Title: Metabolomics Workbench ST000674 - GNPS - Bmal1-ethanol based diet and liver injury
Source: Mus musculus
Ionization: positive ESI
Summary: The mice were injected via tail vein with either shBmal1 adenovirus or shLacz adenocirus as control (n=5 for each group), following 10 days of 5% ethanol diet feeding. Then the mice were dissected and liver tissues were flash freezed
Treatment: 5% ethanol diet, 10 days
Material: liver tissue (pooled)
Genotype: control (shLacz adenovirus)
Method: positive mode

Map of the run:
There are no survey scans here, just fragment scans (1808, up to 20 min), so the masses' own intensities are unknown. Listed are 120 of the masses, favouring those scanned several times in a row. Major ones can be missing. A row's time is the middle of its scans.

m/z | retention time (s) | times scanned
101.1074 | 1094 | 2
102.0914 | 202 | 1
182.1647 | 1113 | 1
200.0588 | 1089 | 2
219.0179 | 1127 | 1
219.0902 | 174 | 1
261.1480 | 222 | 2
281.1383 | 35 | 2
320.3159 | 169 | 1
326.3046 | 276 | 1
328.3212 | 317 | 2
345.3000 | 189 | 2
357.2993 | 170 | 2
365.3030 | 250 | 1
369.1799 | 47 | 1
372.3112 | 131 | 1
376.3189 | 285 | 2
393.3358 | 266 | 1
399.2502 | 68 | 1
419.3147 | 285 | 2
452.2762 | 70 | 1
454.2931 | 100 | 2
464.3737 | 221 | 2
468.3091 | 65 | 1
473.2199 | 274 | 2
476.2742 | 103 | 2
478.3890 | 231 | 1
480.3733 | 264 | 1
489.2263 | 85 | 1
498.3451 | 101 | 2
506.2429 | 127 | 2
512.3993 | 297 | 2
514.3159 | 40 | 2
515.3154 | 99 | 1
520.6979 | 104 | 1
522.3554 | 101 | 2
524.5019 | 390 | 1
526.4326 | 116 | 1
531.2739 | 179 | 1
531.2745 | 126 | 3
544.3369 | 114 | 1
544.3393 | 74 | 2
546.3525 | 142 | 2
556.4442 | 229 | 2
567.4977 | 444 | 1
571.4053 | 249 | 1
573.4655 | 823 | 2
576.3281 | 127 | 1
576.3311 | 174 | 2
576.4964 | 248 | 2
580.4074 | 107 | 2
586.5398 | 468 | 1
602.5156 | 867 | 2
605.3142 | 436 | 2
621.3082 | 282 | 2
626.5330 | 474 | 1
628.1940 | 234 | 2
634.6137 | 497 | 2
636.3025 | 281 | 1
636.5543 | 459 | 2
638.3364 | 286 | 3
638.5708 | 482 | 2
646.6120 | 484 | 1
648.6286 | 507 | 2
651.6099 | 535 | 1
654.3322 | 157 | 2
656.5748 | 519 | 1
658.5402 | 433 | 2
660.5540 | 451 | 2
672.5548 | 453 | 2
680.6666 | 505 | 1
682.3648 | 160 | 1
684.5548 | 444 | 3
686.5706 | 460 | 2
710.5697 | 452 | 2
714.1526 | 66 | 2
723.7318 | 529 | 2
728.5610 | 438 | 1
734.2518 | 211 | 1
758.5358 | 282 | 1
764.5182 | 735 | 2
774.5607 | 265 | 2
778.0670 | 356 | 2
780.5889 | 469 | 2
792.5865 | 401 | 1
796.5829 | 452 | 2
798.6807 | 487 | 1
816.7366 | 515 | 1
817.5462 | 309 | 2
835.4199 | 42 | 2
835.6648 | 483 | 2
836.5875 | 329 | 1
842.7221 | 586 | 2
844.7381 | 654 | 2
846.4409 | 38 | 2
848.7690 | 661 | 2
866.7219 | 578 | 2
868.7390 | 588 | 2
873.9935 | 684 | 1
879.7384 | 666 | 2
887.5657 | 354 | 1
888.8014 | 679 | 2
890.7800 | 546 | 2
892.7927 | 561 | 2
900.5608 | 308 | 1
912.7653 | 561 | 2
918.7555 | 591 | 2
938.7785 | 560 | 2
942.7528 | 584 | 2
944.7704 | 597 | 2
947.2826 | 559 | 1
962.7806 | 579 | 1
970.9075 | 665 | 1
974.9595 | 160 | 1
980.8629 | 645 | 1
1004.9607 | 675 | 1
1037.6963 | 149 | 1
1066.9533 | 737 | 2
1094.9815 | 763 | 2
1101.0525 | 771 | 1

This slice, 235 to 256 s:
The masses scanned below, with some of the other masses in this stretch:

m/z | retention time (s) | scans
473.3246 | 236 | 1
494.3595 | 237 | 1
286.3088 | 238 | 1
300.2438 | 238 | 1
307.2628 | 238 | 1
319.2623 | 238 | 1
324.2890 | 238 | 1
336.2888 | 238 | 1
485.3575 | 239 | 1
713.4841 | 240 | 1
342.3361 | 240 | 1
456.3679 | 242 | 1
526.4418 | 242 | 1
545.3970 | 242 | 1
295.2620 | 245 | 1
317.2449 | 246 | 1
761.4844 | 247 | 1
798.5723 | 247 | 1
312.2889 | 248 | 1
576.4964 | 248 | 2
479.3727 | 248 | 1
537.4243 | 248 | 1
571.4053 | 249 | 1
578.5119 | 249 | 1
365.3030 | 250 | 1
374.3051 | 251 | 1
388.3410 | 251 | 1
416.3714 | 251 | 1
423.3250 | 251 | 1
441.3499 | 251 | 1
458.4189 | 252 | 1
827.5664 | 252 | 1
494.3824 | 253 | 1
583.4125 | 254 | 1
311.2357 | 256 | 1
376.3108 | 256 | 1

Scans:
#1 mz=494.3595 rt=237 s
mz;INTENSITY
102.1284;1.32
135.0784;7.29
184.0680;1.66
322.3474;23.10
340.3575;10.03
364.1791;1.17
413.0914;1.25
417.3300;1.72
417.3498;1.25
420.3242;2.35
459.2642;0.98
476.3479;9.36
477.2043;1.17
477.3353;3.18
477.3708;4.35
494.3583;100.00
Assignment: Probably LPE O-20:1, C25H52NO6P, as [M+H]+.
Fragment ions:
102.1284: C6H16N+
322.3474: C22H44N+ loss of C3H9O6P
340.3575: C22H46NO+ loss of C3H7O5P
417.3498: C24H50O3P+ loss of CH3NO3
420.3242: C22H47NO4P+ loss of C3H6O2
476.3479: C25H51NO5P+ loss of H2O
477.3353: C25H50O6P+ loss of NH3
494.3583: precursor

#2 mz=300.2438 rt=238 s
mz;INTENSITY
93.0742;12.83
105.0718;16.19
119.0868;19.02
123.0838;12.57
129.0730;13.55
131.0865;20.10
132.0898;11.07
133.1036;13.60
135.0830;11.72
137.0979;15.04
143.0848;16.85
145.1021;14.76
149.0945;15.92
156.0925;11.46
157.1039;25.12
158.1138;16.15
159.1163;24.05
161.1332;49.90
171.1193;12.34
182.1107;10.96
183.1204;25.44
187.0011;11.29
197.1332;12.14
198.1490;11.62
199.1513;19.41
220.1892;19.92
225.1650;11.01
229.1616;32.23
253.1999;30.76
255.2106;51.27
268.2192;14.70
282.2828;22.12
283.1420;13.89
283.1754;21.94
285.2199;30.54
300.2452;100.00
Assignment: Losses from the precursor: CH4O to 268.2192. Fragments with one fitting formula: 161.1332 C12H17+, 145.1021 C11H13+, 131.0865 C10H11+, 119.0868 C9H11+.

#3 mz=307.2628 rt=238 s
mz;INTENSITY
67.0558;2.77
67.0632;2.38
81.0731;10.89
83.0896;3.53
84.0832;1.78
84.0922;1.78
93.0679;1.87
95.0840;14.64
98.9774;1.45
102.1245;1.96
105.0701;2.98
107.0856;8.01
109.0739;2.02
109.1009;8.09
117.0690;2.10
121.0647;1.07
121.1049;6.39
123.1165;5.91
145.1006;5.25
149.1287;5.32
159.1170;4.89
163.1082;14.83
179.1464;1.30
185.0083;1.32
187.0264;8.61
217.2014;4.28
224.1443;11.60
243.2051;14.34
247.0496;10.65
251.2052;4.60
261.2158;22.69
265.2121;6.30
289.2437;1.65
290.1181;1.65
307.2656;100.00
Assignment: Ion formula C20H35O2+; adduct and structure open.

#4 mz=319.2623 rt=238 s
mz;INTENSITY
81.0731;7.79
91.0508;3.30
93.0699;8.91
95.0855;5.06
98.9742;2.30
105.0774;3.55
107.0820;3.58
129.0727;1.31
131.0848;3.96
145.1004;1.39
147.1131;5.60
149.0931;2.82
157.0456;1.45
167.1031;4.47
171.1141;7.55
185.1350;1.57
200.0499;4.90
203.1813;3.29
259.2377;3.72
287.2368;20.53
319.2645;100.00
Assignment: Best ion formula, uncertain: C21H35O2+.

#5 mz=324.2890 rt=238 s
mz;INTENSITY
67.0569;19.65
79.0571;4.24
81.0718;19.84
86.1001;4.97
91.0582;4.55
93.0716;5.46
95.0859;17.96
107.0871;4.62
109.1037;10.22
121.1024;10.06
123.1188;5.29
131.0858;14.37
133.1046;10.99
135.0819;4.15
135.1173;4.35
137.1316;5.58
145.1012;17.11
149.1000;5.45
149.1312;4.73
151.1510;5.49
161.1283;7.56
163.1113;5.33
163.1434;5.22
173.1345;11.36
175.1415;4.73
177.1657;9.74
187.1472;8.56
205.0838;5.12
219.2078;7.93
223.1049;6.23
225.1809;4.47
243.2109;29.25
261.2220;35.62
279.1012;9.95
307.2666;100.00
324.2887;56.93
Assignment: Best ion formula, uncertain: C20H38NO2+.

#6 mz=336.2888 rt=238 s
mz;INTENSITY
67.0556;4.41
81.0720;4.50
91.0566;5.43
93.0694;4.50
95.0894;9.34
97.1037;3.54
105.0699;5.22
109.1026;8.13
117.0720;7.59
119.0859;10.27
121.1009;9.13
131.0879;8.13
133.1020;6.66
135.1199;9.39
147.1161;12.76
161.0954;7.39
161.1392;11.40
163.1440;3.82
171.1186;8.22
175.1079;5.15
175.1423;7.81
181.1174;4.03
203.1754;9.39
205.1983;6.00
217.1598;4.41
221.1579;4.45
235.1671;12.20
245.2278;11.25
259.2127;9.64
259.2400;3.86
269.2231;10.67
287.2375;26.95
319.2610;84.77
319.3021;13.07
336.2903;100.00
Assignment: Best ion formula, uncertain: C21H38NO2+. A better scan would help confirm this.

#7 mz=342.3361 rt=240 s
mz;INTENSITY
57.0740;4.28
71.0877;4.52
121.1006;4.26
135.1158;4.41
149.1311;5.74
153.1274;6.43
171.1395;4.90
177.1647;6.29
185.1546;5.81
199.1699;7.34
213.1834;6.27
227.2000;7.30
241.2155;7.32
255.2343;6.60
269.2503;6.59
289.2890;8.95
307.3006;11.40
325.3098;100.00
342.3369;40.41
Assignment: Best ion formula, uncertain: C21H44NO2+.
Fragment ions:
121.1006: C9H13+
153.1274: C10H17O+
171.1395: C10H19O2+ loss of C11H25N
177.1647: C13H21+
185.1546: C11H21O2+ loss of C10H23N
199.1699: C12H23O2+ loss of C9H21N
227.2000: C14H27O2+ loss of C7H17N
241.2155: C15H29O2+ loss of C6H15N
289.2890: C21H37+ loss of 2 H2O + NH3
307.3006: C21H39O+ loss of H2O + NH3
325.3098: C21H41O2+ loss of NH3
342.3369: precursor

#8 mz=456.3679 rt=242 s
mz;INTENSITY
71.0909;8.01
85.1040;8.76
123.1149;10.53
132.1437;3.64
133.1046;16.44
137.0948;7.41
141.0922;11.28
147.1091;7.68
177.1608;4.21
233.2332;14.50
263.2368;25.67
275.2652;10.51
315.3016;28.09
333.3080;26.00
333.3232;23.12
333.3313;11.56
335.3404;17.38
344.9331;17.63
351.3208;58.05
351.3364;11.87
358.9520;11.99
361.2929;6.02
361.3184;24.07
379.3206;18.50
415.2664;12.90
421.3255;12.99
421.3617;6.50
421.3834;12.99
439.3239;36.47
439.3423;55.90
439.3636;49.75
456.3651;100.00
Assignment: Losses from the precursor: NH3 to 439.3423. Fragments with one fitting formula: 141.0922 C8H13O2+.

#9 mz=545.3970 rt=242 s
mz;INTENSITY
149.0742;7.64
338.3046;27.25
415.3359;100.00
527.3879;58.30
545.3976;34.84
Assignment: Ion C29H57N2O5S+, likely [M+H]+ of C29H56N2O5S; structure open. Likely class: Fatty Acyls.
Ranked candidates for C29H56N2O5S [M+H]+:
17% CCCCCCCCCCCCCCCCCC(=O)SCCNC(=O)CCNC(=O)C(O)C(C)(C)CO (in silico)
83% other
Fragment ions:
149.0742: C5H13N2OS+
338.3046: C21H40NO2+
415.3359: C23H47N2O2S+ loss of C6H10O3
527.3879: C29H55N2O4S+ loss of H2O
545.3976: precursor

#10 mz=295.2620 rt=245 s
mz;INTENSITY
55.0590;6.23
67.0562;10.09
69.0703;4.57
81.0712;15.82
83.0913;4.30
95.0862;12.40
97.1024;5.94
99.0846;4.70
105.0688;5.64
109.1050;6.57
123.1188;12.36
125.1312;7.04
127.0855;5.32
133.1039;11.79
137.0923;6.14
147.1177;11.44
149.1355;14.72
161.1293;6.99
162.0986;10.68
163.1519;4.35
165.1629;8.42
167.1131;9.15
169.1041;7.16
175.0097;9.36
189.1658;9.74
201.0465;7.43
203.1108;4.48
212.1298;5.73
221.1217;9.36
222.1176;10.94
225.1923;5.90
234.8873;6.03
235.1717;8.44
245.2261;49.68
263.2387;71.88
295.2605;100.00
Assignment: Ranked ion formulas (unconfirmed): C19H35O2+ 0.42. Fragments with one fitting formula: 95.0862 C7H11+, 81.0712 C6H9+, 69.0703 C5H9+.

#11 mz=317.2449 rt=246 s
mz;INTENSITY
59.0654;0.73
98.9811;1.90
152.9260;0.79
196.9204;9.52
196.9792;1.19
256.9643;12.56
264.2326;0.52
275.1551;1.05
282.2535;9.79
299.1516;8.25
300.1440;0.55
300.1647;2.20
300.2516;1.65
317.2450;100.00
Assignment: Ion formula C19H34NaO2+; adduct and structure open. This ion alone may not settle the call.

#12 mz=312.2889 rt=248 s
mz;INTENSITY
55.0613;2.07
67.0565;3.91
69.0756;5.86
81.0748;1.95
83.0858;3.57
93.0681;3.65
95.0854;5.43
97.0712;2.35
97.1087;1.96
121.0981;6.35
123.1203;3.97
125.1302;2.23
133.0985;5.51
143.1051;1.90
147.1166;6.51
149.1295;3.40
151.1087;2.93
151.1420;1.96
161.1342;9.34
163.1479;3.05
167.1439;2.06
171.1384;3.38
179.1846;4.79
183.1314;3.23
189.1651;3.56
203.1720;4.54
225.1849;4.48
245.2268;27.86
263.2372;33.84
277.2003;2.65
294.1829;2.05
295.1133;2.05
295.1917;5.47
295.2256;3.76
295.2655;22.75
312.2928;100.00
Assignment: Ion formula C19H38NO2+; adduct and structure open. This ion alone may not settle the call.
Fragment ions:
83.0858: C6H11+
95.0854: C7H11+
147.1166: C11H15+
163.1479: C12H19+
167.1439: C11H19O+ loss of C8H19NO
171.1384: C10H19O2+ loss of C9H19N
225.1849: C14H25O2+ loss of C5H13N
245.2268: C18H29+
263.2372: C18H31O+
295.2655: C19H35O2+ loss of NH3
312.2928: precursor

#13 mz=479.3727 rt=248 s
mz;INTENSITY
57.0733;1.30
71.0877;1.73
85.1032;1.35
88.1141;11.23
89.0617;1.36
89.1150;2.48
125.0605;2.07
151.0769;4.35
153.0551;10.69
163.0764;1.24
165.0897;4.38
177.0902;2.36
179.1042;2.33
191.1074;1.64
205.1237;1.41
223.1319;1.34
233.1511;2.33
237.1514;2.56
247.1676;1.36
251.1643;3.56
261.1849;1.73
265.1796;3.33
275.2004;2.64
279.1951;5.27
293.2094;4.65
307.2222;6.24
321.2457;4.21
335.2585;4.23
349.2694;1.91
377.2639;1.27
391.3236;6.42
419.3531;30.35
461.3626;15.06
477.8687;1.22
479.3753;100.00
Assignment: Losses from the precursor: H2O to 461.3626, C2H4O2 to 419.3531. Fragments with one fitting formula: 125.0605 C7H9O2+.

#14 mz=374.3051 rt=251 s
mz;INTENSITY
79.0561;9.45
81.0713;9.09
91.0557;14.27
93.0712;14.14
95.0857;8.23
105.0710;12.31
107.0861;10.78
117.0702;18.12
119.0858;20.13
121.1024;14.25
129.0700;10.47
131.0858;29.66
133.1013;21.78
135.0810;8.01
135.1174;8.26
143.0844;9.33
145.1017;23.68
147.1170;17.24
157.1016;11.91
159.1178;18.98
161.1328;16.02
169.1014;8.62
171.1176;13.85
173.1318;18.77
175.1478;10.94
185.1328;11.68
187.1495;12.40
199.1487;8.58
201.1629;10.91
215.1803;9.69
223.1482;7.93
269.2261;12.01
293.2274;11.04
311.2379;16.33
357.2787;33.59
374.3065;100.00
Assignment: Best ion formula, uncertain: C24H40NO2+.
Fragment ions:
93.0712: C7H9+
95.0857: C7H11+
105.0710: C8H9+
107.0861: C8H11+
117.0702: C9H9+
119.0858: C9H11+
121.1024: C9H13+
129.0700: C10H9+
131.0858: C10H11+
133.1013: C10H13+
135.0810: C9H11O+
135.1174: C10H15+
145.1017: C11H13+
147.1170: C11H15+
157.1016: C12H13+
159.1178: C12H15+
161.1328: C12H17+
169.1014: C13H13+
171.1176: C13H15+
173.1318: C13H17+
175.1478: C13H19+ loss of C11H21NO2
185.1328: C14H17+ loss of C10H23NO2
187.1495: C14H19+ loss of C10H21NO2
199.1487: C15H19+ loss of C9H21NO2
201.1629: C15H21+ loss of C9H19NO2
215.1803: C16H23+ loss of C8H17NO2
269.2261: C20H29+ loss of C4H11NO2
293.2274: C22H29+
311.2379: C22H31O+
357.2787: C24H37O2+ loss of NH3
374.3065: precursor

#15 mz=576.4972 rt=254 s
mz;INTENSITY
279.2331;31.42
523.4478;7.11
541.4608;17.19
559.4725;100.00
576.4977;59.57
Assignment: Ion C36H66NO4+, likely [M+NH4]+ of C36H62O4; structure open. Likely class: Fatty Acyls.
Fragment ions:
279.2331: C18H31O2+
541.4608: C36H61O3+ loss of H2O + NH3
559.4725: C36H63O4+ loss of NH3
576.4977: precursor

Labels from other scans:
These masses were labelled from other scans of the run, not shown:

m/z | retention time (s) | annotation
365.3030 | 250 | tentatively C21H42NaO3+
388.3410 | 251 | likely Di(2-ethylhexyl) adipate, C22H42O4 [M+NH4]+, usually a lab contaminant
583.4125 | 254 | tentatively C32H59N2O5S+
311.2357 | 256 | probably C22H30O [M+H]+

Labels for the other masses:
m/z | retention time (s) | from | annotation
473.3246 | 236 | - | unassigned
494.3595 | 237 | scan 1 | likely LPE O-20:1, C25H52NO6P [M+H]+
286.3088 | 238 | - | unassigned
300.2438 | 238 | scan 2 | unassigned
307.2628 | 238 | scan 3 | probably C20H35O2+
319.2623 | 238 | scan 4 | tentatively C21H35O2+
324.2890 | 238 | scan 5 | tentatively C20H38NO2+
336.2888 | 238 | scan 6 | tentatively C21H38NO2+
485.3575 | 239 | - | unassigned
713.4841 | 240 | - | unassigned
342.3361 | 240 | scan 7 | tentatively C21H44NO2+
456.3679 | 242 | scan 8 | unassigned
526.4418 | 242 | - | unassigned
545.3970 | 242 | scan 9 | probably C29H56N2O5S [M+H]+
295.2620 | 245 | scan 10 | unassigned
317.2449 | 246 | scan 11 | probably C19H34NaO2+
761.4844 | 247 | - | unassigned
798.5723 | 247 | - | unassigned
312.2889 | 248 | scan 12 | probably C19H38NO2+
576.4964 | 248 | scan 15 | probably C36H62O4 [M+NH4]+
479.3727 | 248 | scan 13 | unassigned
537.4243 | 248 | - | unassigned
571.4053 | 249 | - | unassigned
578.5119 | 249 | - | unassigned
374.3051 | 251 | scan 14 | tentatively C24H40NO2+
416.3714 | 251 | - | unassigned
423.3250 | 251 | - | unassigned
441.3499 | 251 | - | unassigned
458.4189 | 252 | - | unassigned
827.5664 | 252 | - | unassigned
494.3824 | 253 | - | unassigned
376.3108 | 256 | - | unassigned